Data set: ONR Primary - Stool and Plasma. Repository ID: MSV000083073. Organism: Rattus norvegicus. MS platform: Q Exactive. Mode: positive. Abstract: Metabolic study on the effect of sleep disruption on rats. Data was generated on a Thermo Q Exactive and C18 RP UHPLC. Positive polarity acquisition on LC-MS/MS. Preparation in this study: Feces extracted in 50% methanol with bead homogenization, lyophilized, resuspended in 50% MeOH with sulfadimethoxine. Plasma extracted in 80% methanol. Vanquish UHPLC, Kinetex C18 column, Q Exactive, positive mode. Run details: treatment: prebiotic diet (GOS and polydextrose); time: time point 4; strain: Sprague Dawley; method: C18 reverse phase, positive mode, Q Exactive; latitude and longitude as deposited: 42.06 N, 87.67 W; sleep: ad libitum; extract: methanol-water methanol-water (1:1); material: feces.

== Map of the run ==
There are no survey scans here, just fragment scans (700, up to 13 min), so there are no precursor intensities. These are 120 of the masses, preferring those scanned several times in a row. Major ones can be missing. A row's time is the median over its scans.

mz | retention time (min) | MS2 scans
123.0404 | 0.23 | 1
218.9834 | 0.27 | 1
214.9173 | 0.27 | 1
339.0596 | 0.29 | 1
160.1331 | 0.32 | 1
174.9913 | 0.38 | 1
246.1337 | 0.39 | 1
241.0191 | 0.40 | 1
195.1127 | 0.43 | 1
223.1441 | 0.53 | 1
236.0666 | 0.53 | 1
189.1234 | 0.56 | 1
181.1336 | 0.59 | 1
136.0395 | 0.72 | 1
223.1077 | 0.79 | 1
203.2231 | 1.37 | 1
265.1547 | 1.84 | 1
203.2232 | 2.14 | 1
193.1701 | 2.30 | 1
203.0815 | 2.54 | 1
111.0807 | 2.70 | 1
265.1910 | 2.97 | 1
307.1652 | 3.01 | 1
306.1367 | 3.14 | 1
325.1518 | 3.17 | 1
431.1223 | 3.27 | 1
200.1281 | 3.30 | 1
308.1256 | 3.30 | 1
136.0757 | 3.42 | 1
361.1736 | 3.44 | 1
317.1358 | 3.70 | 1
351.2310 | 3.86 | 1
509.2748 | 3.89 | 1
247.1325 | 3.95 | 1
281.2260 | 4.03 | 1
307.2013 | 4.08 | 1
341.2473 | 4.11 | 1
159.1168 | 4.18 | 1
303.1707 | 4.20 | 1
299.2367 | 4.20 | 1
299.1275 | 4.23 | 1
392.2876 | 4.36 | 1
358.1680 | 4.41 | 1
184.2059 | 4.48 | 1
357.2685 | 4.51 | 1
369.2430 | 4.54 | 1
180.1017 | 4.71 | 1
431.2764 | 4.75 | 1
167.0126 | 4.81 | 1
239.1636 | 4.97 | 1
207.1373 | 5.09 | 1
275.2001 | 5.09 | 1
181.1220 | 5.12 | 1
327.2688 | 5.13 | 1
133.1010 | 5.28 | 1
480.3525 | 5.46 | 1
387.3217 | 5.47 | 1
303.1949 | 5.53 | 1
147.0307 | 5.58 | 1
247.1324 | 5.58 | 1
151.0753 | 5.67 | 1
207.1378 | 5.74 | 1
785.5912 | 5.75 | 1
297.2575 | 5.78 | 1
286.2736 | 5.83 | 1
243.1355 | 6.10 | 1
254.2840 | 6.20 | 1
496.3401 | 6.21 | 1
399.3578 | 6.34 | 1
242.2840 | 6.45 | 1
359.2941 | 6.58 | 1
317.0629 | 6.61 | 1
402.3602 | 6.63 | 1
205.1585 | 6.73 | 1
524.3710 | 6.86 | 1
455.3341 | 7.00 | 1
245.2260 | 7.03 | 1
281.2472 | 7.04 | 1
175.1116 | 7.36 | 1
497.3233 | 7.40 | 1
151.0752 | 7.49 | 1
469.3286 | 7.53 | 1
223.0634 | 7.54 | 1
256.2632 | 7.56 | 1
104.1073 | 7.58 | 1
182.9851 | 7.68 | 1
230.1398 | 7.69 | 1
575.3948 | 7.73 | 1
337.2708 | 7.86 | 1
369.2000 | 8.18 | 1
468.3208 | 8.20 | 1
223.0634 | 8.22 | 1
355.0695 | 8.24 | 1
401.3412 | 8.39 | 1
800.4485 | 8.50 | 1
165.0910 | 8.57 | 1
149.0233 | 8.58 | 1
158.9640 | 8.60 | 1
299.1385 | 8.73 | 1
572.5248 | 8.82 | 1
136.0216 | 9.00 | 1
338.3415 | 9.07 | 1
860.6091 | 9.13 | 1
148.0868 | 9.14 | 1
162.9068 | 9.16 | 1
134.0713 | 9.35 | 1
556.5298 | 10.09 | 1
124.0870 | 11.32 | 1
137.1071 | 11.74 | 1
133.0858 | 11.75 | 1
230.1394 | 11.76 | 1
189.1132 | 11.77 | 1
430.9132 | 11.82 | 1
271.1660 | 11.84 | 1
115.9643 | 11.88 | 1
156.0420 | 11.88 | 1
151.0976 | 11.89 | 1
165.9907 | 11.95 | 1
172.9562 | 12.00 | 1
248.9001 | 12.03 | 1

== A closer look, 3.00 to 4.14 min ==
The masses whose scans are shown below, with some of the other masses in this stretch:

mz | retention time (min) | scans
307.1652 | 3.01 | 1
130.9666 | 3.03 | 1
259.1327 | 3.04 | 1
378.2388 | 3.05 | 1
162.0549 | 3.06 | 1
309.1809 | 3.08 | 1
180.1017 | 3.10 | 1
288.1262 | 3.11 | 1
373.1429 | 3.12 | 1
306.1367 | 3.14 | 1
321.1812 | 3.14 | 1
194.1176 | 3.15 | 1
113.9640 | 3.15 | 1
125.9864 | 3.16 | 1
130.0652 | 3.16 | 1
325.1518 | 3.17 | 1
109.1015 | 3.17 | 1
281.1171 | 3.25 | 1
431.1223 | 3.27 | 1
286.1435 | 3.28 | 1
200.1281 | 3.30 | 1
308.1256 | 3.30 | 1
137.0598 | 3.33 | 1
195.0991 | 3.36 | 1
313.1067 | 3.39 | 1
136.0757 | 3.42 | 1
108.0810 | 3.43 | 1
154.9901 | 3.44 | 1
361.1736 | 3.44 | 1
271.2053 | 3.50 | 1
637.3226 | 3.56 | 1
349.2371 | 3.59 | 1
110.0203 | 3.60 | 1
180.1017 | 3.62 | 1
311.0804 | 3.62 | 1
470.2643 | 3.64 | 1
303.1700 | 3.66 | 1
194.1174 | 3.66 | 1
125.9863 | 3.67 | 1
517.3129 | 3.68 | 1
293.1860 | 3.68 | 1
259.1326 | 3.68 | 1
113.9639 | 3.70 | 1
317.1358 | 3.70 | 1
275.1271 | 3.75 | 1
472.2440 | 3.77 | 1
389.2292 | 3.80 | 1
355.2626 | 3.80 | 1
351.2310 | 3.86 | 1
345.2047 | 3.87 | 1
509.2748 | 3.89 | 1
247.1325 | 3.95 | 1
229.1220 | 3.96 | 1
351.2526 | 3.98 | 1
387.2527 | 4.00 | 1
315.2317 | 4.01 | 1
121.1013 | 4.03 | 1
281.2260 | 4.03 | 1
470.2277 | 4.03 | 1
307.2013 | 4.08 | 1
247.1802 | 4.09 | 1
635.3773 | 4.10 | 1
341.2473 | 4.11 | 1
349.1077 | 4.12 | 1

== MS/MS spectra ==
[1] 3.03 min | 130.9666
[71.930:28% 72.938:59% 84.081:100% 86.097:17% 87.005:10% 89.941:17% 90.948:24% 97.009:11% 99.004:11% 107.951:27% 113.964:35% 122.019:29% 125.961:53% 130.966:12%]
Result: Reads as inorganic or metal-containing ion. Confidence 0.80.

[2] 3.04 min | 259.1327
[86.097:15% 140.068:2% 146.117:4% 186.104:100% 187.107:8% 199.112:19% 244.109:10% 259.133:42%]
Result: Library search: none. No formula scored well. Precursor loses C2H4O2 to 199.112. Low-mass fragments fit 86.097 C5H12N+.

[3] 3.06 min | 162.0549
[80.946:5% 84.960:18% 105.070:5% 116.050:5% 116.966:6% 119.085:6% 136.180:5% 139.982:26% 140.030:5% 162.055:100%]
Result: Ion formula probably C9H8NO2+. A better scan would help confirm this.

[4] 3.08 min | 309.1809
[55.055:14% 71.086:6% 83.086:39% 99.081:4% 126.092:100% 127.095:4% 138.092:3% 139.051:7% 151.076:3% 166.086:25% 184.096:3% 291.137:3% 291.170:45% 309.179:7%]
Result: Ion formula probably C19H26NaO2+. This ion alone may not settle the call.

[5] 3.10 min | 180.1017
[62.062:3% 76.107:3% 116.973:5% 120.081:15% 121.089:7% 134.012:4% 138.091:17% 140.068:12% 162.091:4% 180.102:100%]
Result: Ion formula C10H14NO2+; adduct and structure open. A better scan would help confirm this. Confidence 0.97.
Peak assignments:
  120.081 C8H10N+ (loss of C2H4O2)
  121.089 C8H11N+•
  138.091 C8H12NO+ (loss of C2H2O)
  180.102 C10H14NO2+ precursor

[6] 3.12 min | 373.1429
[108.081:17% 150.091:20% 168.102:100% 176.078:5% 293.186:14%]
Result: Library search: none. Tentative formulas, best first: C16H25N2O6S+ 0.51. Top candidate: [M+H]+ of C16H24N2O6S. Under C16H25N2O6S+: fragment formulas: 293.186 C16H25N2O3+, 168.102 C9H14NO2+, 150.091 C9H12NO+, 108.081 C7H10N+.

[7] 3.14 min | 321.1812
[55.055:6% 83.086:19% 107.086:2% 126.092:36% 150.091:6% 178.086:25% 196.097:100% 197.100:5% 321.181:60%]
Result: Ion formula probably C17H25N2O4+. Confidence 0.81.
Peak assignments:
  55.055 C4H7+
  83.086 C6H11+
  126.092 C7H12NO+ (loss of C10H13NO3)
  150.091 C9H12NO+ (loss of C8H13NO3)
  178.086 C10H12NO2+ (loss of C7H13NO2)
  196.097 C10H14NO3+ (loss of C7H11NO)
  321.181 C17H25N2O4+ precursor

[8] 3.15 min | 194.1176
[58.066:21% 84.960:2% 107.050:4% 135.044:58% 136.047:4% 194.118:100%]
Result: Tentatively (4-carboxyphenyl)methyl-trimethylazanium, C[N+](C)(C)Cc1ccc(C(=O)O)cc1 (C11H16NO2, [M]+). Confidence 0.58.
Peak assignments:
  58.066 C3H8N+ (loss of C8H8O2)
  107.050 C7H7O+ (loss of C4H9NO)
  135.044 C8H7O2+ (loss of C3H9N)
  194.118 C11H16NO2+ precursor
Candidates for C11H16NO2 [M]+, with the chance of each:
  (4-carboxyphenyl)methyl-trimethylazanium, C[N+](C)(C)Cc1ccc(C(=O)O)cc1, p=58%
  (3-carboxyphenyl)methyl-trimethylazanium, C[N+](C)(C)Cc1cccc(C(=O)O)c1, p=6%
  other, p=36%

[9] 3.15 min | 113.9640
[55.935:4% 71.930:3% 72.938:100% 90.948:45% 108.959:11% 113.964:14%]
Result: Probably not a sample metabolite as such: iron adduct ion, FeC2H4NO+. Confidence 0.97.

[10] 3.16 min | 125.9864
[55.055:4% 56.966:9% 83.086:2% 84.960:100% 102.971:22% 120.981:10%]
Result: Probably not a sample metabolite as such: calcium adduct ion, CaC3H4NO2+. Confidence 0.65.

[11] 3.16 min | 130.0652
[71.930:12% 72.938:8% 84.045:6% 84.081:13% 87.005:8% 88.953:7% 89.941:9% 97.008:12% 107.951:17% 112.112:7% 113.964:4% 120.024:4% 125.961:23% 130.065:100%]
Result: Ion formula probably C9H8N+.

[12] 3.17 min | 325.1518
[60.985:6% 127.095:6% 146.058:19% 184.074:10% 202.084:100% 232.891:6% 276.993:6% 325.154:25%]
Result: Ion C17H22N2NaO3+, likely [M+Na]+ of C17H22N2O3; structure open. Confidence 0.71.
Peak assignments:
  146.058 C7H9NNaO+ (loss of C10H13NO2)
  202.084 C10H13NNaO2+ (loss of C7H9NO)
  325.154 C17H22N2NaO3+ precursor

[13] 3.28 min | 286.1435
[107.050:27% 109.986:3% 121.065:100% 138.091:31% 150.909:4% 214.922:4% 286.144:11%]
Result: [M+H]+ of C17H19NO3, probably 3-(4-hydroxyphenyl)-N-[2-(4-hydroxyphenyl)ethyl]propanamide, O=C(CCc1ccc(O)cc1)NCCc1ccc(O)cc1. Confidence 0.72. Class: Phenols.
Peak assignments:
  107.050 C7H7O+ hydroxybenzyl
  121.065 C8H9O+ (loss of C9H11NO2)
  138.091 C8H12NO+ (loss of C9H8O2)
  286.144 C17H20NO3+ precursor
Candidates for C17H19NO3 [M+H]+, with the chance of each:
  3-(4-hydroxyphenyl)-N-[2-(4-hydroxyphenyl)ethyl]propanamide, O=C(CCc1ccc(O)cc1)NCCc1ccc(O)cc1, p=72%
  other, p=28%

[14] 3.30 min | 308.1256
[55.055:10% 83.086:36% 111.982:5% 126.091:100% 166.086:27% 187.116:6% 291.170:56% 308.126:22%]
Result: Appears at about the same time as scan 13, and the two masses fit one molecule, C17H19NO3, as [M+H]+ there and [M+Na]+ here. Tentatively 3-(4-hydroxyphenyl)-N-[2-(4-hydroxyphenyl)ethyl]propanamide, O=C(CCc1ccc(O)cc1)NCCc1ccc(O)cc1 (C17H19NO3, [M+Na]+). Confidence 0.68. Class: Phenols. This ion alone may not settle the call.
Peak assignments:
  55.055 C4H7+
  83.086 C6H11+
  126.091 C7H12NO+ (loss of C10H7NaO2)
  166.086 C9H12NO2+ (loss of C8H7NaO)
  308.126 C17H19NNaO3+ precursor

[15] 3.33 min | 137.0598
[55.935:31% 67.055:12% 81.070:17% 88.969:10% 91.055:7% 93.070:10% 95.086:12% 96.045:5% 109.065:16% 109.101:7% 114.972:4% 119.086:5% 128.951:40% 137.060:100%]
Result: Ion formula C8H9O2+; adduct and structure open.

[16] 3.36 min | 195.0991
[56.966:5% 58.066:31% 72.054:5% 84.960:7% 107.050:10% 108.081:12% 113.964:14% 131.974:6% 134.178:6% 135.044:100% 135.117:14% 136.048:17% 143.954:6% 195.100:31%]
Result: Ion formula probably C7H11N6O+. May be an in-source fragment.

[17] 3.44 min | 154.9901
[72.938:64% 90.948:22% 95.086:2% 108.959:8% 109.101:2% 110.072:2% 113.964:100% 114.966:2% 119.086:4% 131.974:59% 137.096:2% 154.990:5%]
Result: Reads as inorganic or metal-containing ion. Confidence 0.80.

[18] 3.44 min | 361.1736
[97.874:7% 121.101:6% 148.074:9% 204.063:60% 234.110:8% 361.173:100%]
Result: Ion formula probably C17H26N2NaO5+. A better scan would help confirm this. Confidence 0.68.
Peak assignments:
  121.101 C9H13+
  148.074 C7H11NNaO+
  204.063 C9H11NNaO3+ (loss of C8H15NO2)
  234.110 C11H17NNaO3+ (loss of C6H9NO2)
  361.173 C17H26N2NaO5+ precursor

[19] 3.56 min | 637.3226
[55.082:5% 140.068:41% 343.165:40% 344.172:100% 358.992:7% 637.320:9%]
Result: Ion C34H45N4O8+, likely [2M+H]+ of C17H22N2O4; structure open. This ion alone may not settle the call. Confidence 0.77.
Peak assignments:
  343.165 C19H23N2O4+
  344.172 C16H26NO7+
  637.320 C34H45N4O8+ precursor

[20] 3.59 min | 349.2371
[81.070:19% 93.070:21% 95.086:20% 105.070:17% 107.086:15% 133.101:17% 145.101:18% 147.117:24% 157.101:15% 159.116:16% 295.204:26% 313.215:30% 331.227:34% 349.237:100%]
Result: [M+H]+ of C21H32O4; a weak lead is Alfadolone, CC12CC(=O)C3C(CCC4CC(O)CCC43C)C1CCC2C(=O)CO or something close to it. Confidence 0.68.
Peak assignments:
  81.070 C6H9+
  93.070 C7H9+
  95.086 C7H11+
  105.070 C8H9+
  107.086 C8H11+
  133.101 C10H13+
  145.101 C11H13+
  147.117 C11H15+
  157.101 C12H13+ (loss of C9H20O4)
  159.116 C12H15+ (loss of C9H18O4)
  331.227 C21H31O3+ (loss of H2O)
  349.237 C21H33O4+ precursor
Candidates for C21H32O4 [M+H]+, with the chance of each:
  Alfadolone, CC12CC(=O)C3C(CCC4CC(O)CCC43C)C1CCC2C(=O)CO, p=30%
  CC(=O)C1(O)CCC2C3CCC4CC(O)CCC4(C)C3C(=O)CC21C, p=20%
  CC(=O)C1CCC2C3CCC4CC(O)C(O)CC4(C)C3C(=O)CC12C, p=7%
  other, p=43%

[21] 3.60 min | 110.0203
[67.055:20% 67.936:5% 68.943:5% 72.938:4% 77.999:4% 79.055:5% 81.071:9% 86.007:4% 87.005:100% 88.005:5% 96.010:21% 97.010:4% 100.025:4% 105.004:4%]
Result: Reads as inorganic or metal-containing ion. A better scan would help confirm this. Confidence 0.90.

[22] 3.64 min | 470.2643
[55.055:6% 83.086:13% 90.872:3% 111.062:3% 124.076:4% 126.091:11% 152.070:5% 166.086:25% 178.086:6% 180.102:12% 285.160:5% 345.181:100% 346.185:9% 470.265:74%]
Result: Ion formula probably C26H36N3O5+. May be an in-source fragment. Confidence 0.89.
Peak assignments:
  55.055 C4H7+
  83.086 C6H11+
  126.091 C7H12NO+
  152.070 C8H10NO2+
  166.086 C9H12NO2+
  178.086 C10H12NO2+
  180.102 C10H14NO2+
  285.160 C17H21N2O2+ (loss of C9H15NO3)
  345.181 C19H25N2O4+ (loss of C7H11NO)
  470.265 C26H36N3O5+ precursor

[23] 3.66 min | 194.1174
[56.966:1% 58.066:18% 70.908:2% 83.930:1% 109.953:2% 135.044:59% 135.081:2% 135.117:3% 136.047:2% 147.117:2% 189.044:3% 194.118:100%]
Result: Tentatively (4-carboxyphenyl)methyl-trimethylazanium, C[N+](C)(C)Cc1ccc(C(=O)O)cc1 (C11H16NO2, [M]+). Confidence 0.56.
Peak assignments:
  58.066 C3H8N+ (loss of C8H8O2)
  135.044 C8H7O2+ (loss of C3H9N)
  135.117 C10H15+ (loss of CHNO2)
  194.118 C11H16NO2+ precursor
Candidates for C11H16NO2 [M]+, with the chance of each:
  (4-carboxyphenyl)methyl-trimethylazanium, C[N+](C)(C)Cc1ccc(C(=O)O)cc1, p=56%
  (3-carboxyphenyl)methyl-trimethylazanium, C[N+](C)(C)Cc1cccc(C(=O)O)c1, p=6%
  other, p=38%

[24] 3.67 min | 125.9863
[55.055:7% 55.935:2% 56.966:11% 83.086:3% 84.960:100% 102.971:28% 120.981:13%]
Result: Probably not a sample metabolite as such: calcium adduct ion, CaC3H4NO2+. Confidence 0.65.

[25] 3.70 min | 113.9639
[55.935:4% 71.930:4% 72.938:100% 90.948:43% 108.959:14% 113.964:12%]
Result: Probably not a sample metabolite as such: iron adduct ion, FeC2H4NO+. Confidence 0.97.

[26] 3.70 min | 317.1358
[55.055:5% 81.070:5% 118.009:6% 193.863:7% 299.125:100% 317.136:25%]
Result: Ion formula probably C16H22NaO5+. Confidence 0.88.
Peak assignments:
  55.055 C4H7+
  81.070 C6H9+
  299.125 C16H20NaO4+ (loss of H2O)
  317.136 C16H22NaO5+ precursor

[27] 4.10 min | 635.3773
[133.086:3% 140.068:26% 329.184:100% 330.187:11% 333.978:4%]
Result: Ion formula C34H52N4NaO6+; adduct and structure open. Confidence 0.98. Class: Benzene and substituted derivatives.
Peak assignments:
  140.068 C5H11NNaO2+

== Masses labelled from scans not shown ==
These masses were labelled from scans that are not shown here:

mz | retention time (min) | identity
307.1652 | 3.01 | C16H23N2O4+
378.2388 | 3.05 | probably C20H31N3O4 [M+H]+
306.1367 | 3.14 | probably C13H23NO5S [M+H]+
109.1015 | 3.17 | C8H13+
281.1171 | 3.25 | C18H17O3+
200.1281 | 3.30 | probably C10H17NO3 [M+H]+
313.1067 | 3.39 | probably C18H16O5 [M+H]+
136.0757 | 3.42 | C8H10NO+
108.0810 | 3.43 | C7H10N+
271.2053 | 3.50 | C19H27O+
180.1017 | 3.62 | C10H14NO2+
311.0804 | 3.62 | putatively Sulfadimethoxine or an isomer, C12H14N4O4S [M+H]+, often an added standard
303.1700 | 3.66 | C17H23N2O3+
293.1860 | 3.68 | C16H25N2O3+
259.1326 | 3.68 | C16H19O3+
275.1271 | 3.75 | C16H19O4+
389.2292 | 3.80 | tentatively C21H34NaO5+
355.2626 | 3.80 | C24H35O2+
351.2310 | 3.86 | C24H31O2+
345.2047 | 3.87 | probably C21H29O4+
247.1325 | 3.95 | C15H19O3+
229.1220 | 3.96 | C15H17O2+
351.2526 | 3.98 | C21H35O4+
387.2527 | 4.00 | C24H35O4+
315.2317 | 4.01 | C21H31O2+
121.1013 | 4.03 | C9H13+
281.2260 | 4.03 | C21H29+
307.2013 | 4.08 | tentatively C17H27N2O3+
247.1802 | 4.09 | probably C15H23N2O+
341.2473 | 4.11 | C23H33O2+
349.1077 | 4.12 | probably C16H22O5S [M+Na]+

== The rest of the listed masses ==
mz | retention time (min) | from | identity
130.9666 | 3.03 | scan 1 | probably an inorganic or metal-containing ion
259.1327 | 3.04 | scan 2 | unknown
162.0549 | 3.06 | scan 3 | tentatively C9H8NO2+
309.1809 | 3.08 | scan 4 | tentatively C19H26NaO2+
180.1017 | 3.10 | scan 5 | probably C10H14NO2+
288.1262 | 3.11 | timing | probably [M+H-H2O]+ of the molecule that gives 306.1367 (C13H23NO5S)
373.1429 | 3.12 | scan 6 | unknown
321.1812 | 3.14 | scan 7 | tentatively C17H25N2O4+
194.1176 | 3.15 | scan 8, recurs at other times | tentatively (4-carboxyphenyl)methyl-trimethylazanium, C11H16NO2 [M]+, usually a lab contaminant (perhaps background, or a peak's tail)
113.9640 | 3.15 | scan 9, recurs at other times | probably an iron adduct ion (perhaps background, or a peak's tail)
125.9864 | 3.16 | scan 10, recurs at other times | probably a calcium adduct ion (perhaps background, or a peak's tail)
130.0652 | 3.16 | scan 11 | tentatively C9H8N+
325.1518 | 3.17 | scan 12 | probably C17H22N2O3 [M+Na]+
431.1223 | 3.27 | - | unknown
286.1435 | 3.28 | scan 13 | likely 3-(4-hydroxyphenyl)-N-[2-(4-hydroxyphenyl)ethyl]propanamide, C17H19NO3 [M+H]+
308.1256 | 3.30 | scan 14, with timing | probably [M+Na]+ of the molecule that gives 286.1435 (C17H19NO3)
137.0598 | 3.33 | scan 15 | probably C8H9O2+
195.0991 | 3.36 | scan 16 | tentatively C7H11N6O+
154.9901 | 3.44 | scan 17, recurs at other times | probably an inorganic or metal-containing ion (perhaps background, or a peak's tail)
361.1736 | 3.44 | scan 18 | tentatively C17H26N2NaO5+
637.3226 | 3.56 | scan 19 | probably C17H22N2O4 [2M+H]+
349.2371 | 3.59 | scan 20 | tentatively Alfadolone or an isomer, C21H32O4 [M+H]+
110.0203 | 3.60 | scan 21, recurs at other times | probably an inorganic or metal-containing ion (perhaps background, or a peak's tail)
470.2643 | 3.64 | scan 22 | tentatively C26H36N3O5+
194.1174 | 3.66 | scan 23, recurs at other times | tentatively (4-carboxyphenyl)methyl-trimethylazanium, C11H16NO2 [M]+, usually a lab contaminant (perhaps background, or a peak's tail)
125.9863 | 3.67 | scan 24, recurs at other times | probably a calcium adduct ion (perhaps background, or a peak's tail)
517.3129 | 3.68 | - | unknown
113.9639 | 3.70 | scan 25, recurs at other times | probably an iron adduct ion (perhaps background, or a peak's tail)
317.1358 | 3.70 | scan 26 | tentatively C16H22NaO5+
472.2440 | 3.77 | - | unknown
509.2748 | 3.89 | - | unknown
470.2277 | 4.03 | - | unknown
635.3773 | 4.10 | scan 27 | C34H52N4NaO6+

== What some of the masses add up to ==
- At 3.14 min, 2 masses probably come from one molecule, C13H23NO5S: 306.1367 [M+H]+ and 288.1262 [M+H-H2O]+.
- At 3.28 min, 2 masses probably come from one molecule, likely 3-(4-hydroxyphenyl)-N-[2-(4-hydroxyphenyl)ethyl]propanamide (C17H19NO3): 286.1435 [M+H]+ and 308.1256 [M+Na]+.